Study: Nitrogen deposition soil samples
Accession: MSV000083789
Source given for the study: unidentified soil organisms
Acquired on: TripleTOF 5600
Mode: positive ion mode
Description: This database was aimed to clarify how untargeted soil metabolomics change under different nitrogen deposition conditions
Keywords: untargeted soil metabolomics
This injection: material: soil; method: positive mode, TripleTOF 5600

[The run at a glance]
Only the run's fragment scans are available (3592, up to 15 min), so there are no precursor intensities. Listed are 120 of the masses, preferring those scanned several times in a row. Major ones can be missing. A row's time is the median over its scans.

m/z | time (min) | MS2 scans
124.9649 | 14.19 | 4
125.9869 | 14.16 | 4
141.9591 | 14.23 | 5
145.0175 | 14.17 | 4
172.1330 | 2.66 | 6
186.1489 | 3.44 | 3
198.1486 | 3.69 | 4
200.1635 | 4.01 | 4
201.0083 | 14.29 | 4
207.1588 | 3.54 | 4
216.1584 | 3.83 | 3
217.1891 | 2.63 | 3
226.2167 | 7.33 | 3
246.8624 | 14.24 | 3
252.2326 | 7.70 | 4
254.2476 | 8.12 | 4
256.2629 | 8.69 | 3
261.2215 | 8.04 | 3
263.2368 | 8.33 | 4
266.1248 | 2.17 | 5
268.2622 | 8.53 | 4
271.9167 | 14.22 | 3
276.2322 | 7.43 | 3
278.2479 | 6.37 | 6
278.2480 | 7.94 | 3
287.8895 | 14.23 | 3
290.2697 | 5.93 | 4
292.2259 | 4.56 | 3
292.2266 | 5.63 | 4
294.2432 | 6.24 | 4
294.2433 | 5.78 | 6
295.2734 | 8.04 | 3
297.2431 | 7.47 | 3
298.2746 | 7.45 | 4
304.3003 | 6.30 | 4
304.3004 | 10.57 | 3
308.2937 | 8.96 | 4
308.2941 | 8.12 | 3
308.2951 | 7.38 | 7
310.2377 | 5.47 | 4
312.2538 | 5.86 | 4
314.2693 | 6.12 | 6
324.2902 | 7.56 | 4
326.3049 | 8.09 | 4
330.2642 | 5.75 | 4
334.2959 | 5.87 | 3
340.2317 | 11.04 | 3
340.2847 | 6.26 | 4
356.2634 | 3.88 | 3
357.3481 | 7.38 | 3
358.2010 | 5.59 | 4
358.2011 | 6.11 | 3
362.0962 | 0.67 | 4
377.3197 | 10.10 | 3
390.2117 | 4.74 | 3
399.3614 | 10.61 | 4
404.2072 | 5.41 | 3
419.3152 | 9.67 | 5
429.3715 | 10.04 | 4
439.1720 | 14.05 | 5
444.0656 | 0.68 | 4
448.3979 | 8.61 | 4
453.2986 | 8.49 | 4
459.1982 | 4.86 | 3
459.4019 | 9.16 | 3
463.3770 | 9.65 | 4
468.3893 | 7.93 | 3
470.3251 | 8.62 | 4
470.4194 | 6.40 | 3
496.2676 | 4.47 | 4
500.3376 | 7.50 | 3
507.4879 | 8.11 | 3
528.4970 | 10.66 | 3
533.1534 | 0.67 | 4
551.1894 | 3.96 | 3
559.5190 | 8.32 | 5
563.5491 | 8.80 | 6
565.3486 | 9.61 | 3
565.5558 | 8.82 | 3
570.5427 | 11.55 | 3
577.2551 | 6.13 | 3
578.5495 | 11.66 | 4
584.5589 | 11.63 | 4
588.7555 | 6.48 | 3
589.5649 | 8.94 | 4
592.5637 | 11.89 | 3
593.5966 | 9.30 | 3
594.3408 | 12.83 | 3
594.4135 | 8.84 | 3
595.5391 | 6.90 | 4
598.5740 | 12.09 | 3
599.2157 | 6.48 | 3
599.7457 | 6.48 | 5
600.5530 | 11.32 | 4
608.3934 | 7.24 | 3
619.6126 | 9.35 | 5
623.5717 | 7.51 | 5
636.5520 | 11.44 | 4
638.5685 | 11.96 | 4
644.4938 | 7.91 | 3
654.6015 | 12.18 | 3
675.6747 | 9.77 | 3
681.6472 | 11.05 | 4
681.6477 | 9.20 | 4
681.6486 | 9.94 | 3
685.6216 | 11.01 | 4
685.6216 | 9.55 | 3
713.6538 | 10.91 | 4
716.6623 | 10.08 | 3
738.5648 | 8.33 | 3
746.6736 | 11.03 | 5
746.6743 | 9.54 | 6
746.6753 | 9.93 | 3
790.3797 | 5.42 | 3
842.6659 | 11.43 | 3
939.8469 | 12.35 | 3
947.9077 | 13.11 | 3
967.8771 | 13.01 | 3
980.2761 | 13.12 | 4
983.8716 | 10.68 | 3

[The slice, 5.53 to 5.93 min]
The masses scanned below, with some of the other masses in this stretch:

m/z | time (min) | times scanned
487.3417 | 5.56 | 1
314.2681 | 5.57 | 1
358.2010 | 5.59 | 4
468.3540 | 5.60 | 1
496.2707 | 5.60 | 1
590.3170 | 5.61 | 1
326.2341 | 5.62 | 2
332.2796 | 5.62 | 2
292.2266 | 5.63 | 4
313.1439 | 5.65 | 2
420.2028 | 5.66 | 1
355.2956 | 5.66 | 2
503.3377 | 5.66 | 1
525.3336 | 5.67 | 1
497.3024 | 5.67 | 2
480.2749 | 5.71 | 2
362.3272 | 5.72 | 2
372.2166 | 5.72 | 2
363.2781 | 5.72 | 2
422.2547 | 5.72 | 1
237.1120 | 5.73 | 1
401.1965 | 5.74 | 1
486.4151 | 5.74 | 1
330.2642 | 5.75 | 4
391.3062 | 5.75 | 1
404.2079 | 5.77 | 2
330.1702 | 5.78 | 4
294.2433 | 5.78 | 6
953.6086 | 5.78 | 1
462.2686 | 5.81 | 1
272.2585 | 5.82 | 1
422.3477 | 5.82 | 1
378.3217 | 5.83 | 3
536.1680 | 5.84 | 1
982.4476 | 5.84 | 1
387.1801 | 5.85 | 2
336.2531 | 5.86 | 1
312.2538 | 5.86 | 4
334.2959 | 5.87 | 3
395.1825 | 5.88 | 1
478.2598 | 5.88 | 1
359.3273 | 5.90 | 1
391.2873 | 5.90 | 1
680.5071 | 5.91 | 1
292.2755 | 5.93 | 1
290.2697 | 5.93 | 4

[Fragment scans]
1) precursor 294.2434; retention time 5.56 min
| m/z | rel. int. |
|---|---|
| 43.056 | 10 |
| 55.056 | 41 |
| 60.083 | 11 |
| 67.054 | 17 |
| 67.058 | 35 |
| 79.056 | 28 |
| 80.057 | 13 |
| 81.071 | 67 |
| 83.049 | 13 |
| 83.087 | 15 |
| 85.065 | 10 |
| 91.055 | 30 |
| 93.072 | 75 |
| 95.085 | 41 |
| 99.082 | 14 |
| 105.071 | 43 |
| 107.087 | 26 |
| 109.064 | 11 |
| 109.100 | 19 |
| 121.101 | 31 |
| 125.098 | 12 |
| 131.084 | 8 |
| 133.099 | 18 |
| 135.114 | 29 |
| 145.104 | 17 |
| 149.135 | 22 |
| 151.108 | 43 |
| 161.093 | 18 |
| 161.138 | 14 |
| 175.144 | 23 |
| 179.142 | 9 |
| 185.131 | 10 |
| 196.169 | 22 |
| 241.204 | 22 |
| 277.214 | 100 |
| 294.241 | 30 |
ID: Ion formula probably C18H32NO2+.
Annotated peaks:
  294.241 precursor
  277.214 C18H29O2+ (NH3 lost)
  196.169 C12H22NO+ (C6H10O lost)
  179.142 C12H19O+
  125.098 C8H13O+
  121.101 C9H13+
  109.064 C7H9O+
  105.071 C8H9+
  95.085 C7H11+
  91.055 C7H7+
  85.065 C5H9O+
  83.087 C6H11+
  83.049 C5H7O+
  81.071 C6H9+
  67.054 C5H7+
  55.056 C4H7+

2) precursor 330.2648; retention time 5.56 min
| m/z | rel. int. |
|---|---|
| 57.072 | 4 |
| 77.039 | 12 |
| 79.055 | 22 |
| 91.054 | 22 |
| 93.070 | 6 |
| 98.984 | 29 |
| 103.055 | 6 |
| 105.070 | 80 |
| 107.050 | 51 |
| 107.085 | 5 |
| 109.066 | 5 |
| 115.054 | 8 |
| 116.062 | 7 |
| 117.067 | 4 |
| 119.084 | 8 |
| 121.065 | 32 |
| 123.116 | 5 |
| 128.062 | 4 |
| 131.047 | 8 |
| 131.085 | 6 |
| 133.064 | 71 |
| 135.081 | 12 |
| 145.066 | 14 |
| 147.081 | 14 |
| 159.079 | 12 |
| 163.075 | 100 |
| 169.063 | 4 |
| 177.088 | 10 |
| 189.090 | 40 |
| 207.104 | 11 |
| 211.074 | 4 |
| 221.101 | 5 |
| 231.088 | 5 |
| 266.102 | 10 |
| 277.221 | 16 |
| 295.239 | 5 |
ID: Ion formula probably C18H36NO4+.
Annotated peaks:
  163.075 C10H11O2+
  159.079 C11H11O+
  147.081 C10H11O+
  145.066 C10H9O+
  135.081 C9H11O+
  133.064 C9H9O+
  131.085 C10H11+
  123.116 C9H15+
  121.065 C8H9O+
  119.084 C9H11+
  115.054 C9H7+
  109.066 C7H9O+
  107.085 C8H11+
  107.050 C7H7O+
  105.070 C8H9+
  103.055 C8H7+
  93.070 C7H9+
  91.054 C7H7+
  79.055 C6H7+
  77.039 C6H5+

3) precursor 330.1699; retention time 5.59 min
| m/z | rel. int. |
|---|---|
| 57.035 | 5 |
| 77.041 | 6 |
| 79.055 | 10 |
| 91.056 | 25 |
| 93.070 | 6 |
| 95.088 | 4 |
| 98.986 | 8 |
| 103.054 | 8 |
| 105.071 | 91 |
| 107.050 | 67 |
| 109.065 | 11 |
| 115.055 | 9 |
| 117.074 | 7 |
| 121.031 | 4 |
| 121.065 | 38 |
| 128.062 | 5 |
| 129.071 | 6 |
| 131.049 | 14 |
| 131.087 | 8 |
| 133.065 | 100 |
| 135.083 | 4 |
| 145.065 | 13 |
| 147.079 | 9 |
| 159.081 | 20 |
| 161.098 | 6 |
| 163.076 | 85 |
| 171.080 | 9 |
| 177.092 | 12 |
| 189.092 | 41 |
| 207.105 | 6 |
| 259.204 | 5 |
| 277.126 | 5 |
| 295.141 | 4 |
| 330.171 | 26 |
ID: Tentatively c1cc(OCC2CO2)ccc1Cc1ccc(OCC2CO2)cc1 or a related isomer (C19H20O4, [M+NH4]+). Likely class: Benzene and substituted derivatives.
Annotated peaks:
  330.171 precursor
  189.092 C12H13O2+
  177.092 C11H13O2+
  171.080 C12H11O+
  163.076 C10H11O2+
  159.081 C11H11O+
  147.079 C10H11O+
  145.065 C10H9O+
  133.065 C9H9O+
  131.087 C10H11+
  131.049 C9H7O+
  129.071 C10H9+
  121.065 C8H9O+
  115.055 C9H7+
  109.065 C7H9O+
  107.050 C7H7O+
  105.071 C8H9+
  103.054 C8H7+
  93.070 C7H9+
  91.056 C7H7+
  79.055 C6H7+
  57.035 C3H5O+
Possible structures for C19H20O4 [M+NH4]+ (probability):
  c1cc(OCC2CO2)ccc1Cc1ccc(OCC2CO2)cc1 0.31
  c1ccc(OCC2CO2)c(Cc2ccccc2OCC2CO2)c1 0.12
  c1ccc(OCC2CO2)c(Cc2ccc(OCC3CO3)cc2)c1 0.07
  not listed 0.50

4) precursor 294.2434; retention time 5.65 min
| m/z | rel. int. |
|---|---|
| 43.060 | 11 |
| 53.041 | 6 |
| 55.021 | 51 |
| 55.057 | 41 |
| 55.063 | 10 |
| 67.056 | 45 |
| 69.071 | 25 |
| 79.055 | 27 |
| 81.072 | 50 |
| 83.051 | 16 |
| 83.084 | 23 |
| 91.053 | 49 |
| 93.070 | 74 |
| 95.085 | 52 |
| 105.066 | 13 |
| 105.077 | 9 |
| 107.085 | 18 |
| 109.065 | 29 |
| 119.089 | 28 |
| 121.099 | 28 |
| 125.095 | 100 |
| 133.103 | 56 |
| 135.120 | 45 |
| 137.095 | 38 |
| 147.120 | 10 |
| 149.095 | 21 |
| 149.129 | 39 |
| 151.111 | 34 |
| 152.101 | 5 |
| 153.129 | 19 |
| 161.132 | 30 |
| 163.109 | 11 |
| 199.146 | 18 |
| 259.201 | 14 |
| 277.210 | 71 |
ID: Ion formula probably C18H32NO2+. This scan alone may not settle the call.

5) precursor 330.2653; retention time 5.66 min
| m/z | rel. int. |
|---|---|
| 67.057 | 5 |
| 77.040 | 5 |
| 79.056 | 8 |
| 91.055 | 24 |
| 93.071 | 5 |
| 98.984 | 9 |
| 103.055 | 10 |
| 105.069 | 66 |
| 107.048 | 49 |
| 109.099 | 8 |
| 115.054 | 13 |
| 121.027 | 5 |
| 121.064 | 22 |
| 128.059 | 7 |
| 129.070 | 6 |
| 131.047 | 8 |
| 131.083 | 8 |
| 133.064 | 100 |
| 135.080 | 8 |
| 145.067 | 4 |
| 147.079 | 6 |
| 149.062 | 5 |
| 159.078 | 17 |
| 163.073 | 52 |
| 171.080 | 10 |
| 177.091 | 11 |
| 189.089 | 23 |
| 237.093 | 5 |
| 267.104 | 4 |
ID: Ion formula probably C18H36NO4+.
Annotated peaks:
  177.091 C11H13O2+
  135.080 C9H11O+
  133.064 C9H9O+
  129.070 C10H9+
  121.064 C8H9O+
  115.054 C9H7+
  107.048 C7H7O+
  105.069 C8H9+
  103.055 C8H7+
  93.071 C7H9+
  91.055 C7H7+
  77.040 C6H5+

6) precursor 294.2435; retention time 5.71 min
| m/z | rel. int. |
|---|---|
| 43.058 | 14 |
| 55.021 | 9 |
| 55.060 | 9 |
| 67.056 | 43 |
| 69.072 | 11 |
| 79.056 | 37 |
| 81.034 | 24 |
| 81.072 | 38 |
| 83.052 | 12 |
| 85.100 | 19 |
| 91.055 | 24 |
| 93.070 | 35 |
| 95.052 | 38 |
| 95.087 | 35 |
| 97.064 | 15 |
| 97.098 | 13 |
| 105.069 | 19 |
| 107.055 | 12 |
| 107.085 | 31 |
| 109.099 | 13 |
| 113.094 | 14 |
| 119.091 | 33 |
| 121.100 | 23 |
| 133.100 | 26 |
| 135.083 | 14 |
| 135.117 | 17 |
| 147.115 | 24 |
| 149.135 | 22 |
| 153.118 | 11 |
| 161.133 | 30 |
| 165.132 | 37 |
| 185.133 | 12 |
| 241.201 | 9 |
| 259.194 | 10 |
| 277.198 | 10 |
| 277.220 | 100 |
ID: Ion formula C18H32NO2+; adduct and structure open.

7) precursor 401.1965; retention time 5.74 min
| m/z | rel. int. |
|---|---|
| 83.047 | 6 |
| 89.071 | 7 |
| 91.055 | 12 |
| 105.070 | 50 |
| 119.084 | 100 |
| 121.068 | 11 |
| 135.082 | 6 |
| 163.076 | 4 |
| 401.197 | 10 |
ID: Tentatively CCc1ccc(C2OC3COC(c4ccc(C)cc4)OC3C(C(O)CO)O2)cc1 or a related isomer (C23H28O6, [M+H]+).
Annotated peaks:
  401.197 precursor
  163.076 C10H11O2+
  135.082 C9H11O+
  119.084 C9H11+
  105.070 C8H9+
  91.055 C7H7+
Possible structures for C23H28O6 [M+H]+ (probability):
  CCc1ccc(C2OC3COC(c4ccc(C)cc4)OC3C(C(O)CO)O2)cc1 0.18
  CCc1ccc(C2OCC3OC(c4ccc(C)cc4)OC(C(O)CO)C3O2)cc1 0.13
  Cc1ccc(C2OCC3OC(c4ccc(C)c(C)c4)OC(C(O)CO)C3O2)cc1 0.10
  Cc1ccc(C2OC3COC(c4ccc(C)c(C)c4)OC3C(C(O)CO)O2)cc1 0.06
  not listed 0.53

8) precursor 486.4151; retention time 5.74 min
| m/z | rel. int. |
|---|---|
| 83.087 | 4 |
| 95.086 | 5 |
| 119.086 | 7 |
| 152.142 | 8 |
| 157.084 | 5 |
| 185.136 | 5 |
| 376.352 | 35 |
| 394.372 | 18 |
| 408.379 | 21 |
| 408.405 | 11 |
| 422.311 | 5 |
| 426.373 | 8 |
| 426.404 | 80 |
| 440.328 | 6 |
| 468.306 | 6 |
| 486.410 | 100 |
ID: Fragments with one fitting formula: 119.086 C9H11+, 95.086 C7H11+.

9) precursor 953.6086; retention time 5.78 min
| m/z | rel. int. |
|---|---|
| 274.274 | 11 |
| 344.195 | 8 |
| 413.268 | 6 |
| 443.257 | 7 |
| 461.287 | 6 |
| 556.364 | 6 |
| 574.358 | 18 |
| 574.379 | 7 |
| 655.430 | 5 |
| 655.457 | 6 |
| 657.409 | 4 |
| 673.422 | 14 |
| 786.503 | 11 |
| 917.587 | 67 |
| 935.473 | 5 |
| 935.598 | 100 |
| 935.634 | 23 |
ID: Precursor loses H2O to 935.598, 2 H2O to 917.587.

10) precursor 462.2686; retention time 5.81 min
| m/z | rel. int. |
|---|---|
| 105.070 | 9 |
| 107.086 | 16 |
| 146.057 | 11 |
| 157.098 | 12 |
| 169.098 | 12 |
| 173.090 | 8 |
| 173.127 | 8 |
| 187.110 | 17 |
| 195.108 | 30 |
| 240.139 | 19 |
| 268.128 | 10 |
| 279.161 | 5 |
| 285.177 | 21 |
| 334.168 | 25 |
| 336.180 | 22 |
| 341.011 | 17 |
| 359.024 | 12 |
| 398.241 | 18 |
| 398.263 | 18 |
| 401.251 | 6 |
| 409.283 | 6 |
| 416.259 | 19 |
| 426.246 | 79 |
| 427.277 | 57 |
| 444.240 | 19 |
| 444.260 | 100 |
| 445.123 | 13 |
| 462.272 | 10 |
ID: Precursor loses H2O to 444.260, 2 H2O to 426.246. Fragments with one fitting formula: 107.086 C8H11+, 105.070 C8H9+.

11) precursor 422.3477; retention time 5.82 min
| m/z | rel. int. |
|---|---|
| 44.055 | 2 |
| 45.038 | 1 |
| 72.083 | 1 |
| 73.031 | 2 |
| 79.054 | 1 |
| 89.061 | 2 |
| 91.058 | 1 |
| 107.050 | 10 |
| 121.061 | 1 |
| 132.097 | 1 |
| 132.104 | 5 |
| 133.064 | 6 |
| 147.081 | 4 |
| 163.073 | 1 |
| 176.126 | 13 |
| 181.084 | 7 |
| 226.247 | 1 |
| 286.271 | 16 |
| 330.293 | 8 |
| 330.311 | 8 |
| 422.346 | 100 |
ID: Fragments with one fitting formula: 107.050 C7H7O+, 89.061 C4H9O2+.

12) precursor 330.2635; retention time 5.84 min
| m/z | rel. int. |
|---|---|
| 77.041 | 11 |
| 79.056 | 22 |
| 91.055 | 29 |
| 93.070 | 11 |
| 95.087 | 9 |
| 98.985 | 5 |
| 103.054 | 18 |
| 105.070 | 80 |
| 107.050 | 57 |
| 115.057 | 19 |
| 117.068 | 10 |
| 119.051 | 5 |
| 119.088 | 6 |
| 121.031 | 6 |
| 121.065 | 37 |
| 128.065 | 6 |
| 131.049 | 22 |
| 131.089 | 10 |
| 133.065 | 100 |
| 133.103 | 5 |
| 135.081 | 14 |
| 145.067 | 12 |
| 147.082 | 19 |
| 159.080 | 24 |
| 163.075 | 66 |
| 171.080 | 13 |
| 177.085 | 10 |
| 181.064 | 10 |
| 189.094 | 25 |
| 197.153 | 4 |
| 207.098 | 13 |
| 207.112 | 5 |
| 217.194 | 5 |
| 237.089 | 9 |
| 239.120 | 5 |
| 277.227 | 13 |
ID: Ion formula probably C18H36NO4+.
Annotated peaks:
  217.194 C16H25+
  197.153 C12H21O2+
  163.075 C10H11O2+
  159.080 C11H11O+
  147.082 C10H11O+
  135.081 C9H11O+
  133.065 C9H9O+
  131.049 C9H7O+
  121.065 C8H9O+
  107.050 C7H7O+
  105.070 C8H9+
  103.054 C8H7+
  93.070 C7H9+
  91.055 C7H7+

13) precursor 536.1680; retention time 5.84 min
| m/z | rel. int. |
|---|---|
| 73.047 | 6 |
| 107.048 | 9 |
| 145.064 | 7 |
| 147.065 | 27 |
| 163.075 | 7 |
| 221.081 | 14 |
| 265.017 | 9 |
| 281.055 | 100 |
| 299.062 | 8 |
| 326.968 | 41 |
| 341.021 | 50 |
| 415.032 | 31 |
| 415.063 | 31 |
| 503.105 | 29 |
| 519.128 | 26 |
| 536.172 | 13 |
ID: Likely siloxane background ion.

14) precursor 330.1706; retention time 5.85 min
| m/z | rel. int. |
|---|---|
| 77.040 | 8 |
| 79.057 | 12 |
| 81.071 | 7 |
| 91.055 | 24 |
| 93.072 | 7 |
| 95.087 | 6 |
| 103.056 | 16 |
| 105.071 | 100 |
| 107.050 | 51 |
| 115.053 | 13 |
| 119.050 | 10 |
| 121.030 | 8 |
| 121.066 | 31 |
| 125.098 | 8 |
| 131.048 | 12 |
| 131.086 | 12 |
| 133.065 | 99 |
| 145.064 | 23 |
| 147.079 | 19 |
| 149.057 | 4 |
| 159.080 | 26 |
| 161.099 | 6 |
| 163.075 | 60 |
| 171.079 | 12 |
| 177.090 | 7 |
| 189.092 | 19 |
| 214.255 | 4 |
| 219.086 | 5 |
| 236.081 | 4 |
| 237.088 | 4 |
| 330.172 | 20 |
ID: Tentatively c1cc(OCC2CO2)ccc1Cc1ccc(OCC2CO2)cc1 or a related isomer (C19H20O4, [M+NH4]+). Likely class: Benzene and substituted derivatives.
Annotated peaks:
  330.172 precursor
  189.092 C12H13O2+
  177.090 C11H13O2+
  171.079 C12H11O+
  163.075 C10H11O2+
  159.080 C11H11O+
  147.079 C10H11O+
  145.064 C10H9O+
  133.065 C9H9O+
  131.086 C10H11+
  131.048 C9H7O+
  121.066 C8H9O+
  121.030 C7H5O2+
  119.050 C8H7O+
  115.053 C9H7+
  107.050 C7H7O+
  105.071 C8H9+
  91.055 C7H7+
  81.071 C6H9+
  77.040 C6H5+
Possible structures for C19H20O4 [M+NH4]+ (probability):
  c1cc(OCC2CO2)ccc1Cc1ccc(OCC2CO2)cc1 0.30
  c1ccc(OCC2CO2)c(Cc2ccccc2OCC2CO2)c1 0.12
  c1ccc(OCC2CO2)c(Cc2ccc(OCC3CO3)cc2)c1 0.07
  not listed 0.51

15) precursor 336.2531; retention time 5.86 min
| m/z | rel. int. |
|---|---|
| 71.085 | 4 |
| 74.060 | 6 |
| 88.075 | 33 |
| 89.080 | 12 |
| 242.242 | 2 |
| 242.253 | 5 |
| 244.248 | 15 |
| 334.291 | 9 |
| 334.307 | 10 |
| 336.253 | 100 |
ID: Ion formula C18H35NNaO3+; adduct and structure open. Another ion of the same compound would help confirm this.

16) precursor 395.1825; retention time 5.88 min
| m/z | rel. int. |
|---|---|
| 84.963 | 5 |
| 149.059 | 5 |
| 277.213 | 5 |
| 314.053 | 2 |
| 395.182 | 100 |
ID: Ion formula C22H28NaO5+; adduct and structure open. Another ion of the same compound would help confirm this.

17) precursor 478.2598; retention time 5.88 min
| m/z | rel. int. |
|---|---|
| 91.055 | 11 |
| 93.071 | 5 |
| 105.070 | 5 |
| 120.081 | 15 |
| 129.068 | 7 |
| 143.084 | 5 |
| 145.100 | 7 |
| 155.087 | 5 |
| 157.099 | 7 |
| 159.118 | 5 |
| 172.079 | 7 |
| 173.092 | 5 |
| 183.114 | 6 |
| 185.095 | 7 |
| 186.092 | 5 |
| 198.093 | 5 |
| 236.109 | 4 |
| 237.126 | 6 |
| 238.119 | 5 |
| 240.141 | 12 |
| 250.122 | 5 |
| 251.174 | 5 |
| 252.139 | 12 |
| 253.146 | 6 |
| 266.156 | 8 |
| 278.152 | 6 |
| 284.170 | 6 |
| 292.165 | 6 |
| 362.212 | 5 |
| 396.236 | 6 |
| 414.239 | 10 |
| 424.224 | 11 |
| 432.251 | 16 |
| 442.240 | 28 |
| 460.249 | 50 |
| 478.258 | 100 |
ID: C29H36NO5+; most likely C29H35NO5 as [M+H]+. No structure assigned.
Annotated peaks:
  478.258 precursor
  460.249 C29H34NO4+ (H2O lost)
  442.240 C29H32NO3+ (2 H2O lost)
  432.251 C28H34NO3+ (CH2O2 lost)
  396.236 C28H30NO+
  362.212 C24H28NO2+
  266.156 C18H20NO+
  252.139 C17H18NO+
  250.122 C17H16NO+
  237.126 C17H17O+
  236.109 C16H14NO+
  198.093 C13H12NO+
  186.092 C12H12NO+
  185.095 C13H13O+
  159.118 C12H15+
  155.087 C12H11+
  145.100 C11H13+
  120.081 C8H10N+
  105.070 C8H9+
  93.071 C7H9+
  91.055 C7H7+
Possible structures for C29H35NO5 [M+H]+ (probability):
  Cytochalasin A, C=C1C(C)C2C(Cc3ccccc3)NC(=O)C23OC(=O)C=CC(=O)CCCC(C)CC=CC3C1O 0.36
  not listed 0.64

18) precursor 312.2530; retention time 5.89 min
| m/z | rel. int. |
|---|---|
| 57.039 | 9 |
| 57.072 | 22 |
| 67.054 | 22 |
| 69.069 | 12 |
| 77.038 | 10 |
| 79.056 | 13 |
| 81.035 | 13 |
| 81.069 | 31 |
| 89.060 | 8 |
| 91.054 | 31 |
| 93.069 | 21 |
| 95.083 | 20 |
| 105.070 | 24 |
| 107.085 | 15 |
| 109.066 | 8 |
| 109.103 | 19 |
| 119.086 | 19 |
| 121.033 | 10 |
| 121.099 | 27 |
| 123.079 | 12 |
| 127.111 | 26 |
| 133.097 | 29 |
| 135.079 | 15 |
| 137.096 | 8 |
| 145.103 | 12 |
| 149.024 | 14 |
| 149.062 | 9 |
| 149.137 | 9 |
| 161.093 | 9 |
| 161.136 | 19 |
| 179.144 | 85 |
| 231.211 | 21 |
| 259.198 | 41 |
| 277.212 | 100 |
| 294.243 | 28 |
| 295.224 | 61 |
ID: Ion formula C18H34NO3+; adduct and structure open. Another ion of the same compound would help confirm this.
Annotated peaks:
  294.243 C18H32NO2+ (H2O lost)
  231.211 C17H27+
  179.144 C12H19O+
  145.103 C11H13+
  137.096 C9H13O+
  127.111 C8H15O+
  123.079 C8H11O+
  119.086 C9H11+
  109.066 C7H9O+
  107.085 C8H11+
  105.070 C8H9+
  93.069 C7H9+
  91.054 C7H7+
  81.069 C6H9+
  79.056 C6H7+
  77.038 C6H5+
  69.069 C5H9+
  67.054 C5H7+

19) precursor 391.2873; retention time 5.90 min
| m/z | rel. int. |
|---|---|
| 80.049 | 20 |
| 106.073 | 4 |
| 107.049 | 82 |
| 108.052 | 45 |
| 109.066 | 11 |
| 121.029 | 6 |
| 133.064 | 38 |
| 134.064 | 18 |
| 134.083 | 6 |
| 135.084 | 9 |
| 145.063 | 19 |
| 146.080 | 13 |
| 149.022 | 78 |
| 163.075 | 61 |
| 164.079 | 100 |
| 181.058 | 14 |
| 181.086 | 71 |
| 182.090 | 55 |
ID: Ion formula C24H39O4+; adduct and structure open.
Annotated peaks:
  181.086 C10H13O3+
  163.075 C10H11O2+
  149.022 C8H5O3+
  133.064 C9H9O+
  121.029 C7H5O2+
  109.066 C7H9O+
  107.049 C7H7O+

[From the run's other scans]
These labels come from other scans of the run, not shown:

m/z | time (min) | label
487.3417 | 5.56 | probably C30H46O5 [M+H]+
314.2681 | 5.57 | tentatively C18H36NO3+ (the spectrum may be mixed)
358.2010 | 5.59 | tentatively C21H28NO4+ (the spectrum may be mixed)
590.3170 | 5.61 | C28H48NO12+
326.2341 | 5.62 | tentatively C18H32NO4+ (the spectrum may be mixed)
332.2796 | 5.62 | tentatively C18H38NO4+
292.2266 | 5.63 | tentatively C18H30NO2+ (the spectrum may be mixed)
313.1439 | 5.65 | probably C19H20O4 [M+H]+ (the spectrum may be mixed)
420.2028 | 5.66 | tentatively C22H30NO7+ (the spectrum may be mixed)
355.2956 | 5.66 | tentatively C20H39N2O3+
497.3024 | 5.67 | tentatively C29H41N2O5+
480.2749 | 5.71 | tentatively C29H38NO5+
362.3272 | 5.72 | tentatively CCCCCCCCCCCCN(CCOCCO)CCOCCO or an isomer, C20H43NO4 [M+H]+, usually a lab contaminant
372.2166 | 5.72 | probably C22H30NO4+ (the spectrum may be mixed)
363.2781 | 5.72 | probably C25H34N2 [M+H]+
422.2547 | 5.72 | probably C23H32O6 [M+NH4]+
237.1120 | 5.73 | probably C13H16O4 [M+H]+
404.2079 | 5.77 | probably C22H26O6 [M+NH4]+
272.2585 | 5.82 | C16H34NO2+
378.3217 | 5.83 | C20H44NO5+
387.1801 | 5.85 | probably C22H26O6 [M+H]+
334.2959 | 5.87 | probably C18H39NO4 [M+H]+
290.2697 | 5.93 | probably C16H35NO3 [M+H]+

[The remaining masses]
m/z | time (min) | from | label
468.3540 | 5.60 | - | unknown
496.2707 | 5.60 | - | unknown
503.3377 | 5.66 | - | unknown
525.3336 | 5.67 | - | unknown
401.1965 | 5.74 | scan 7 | tentatively CCc1ccc(C2OC3COC(c4ccc(C)cc4)OC3C(C(O)CO)O2)cc1 or an isomer, C23H28O6 [M+H]+
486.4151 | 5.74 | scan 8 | unknown
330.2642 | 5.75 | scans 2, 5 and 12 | tentatively C18H36NO4+
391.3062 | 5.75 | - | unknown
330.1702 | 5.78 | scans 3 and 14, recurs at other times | tentatively c1cc(OCC2CO2)ccc1Cc1ccc(OCC2CO2)cc1 or an isomer, C19H20O4 [M+NH4]+, usually a lab contaminant (perhaps background, or a peak's tail)
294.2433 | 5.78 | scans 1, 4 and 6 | tentatively C18H32NO2+
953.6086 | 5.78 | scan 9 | unknown
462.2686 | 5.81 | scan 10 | unknown
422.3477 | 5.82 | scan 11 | unknown
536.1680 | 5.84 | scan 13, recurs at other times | probably a siloxane background ion (perhaps background, or a peak's tail)
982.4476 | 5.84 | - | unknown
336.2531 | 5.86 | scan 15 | probably C18H35NNaO3+
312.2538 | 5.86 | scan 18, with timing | probably C18H34NO3+, though it may just be [M+Na]+ of the molecule that gives 290.2697 (C16H35NO3)
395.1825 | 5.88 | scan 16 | probably C22H28NaO5+
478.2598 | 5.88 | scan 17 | probably C29H35NO5 [M+H]+
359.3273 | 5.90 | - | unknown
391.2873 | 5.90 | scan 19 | C24H39O4+
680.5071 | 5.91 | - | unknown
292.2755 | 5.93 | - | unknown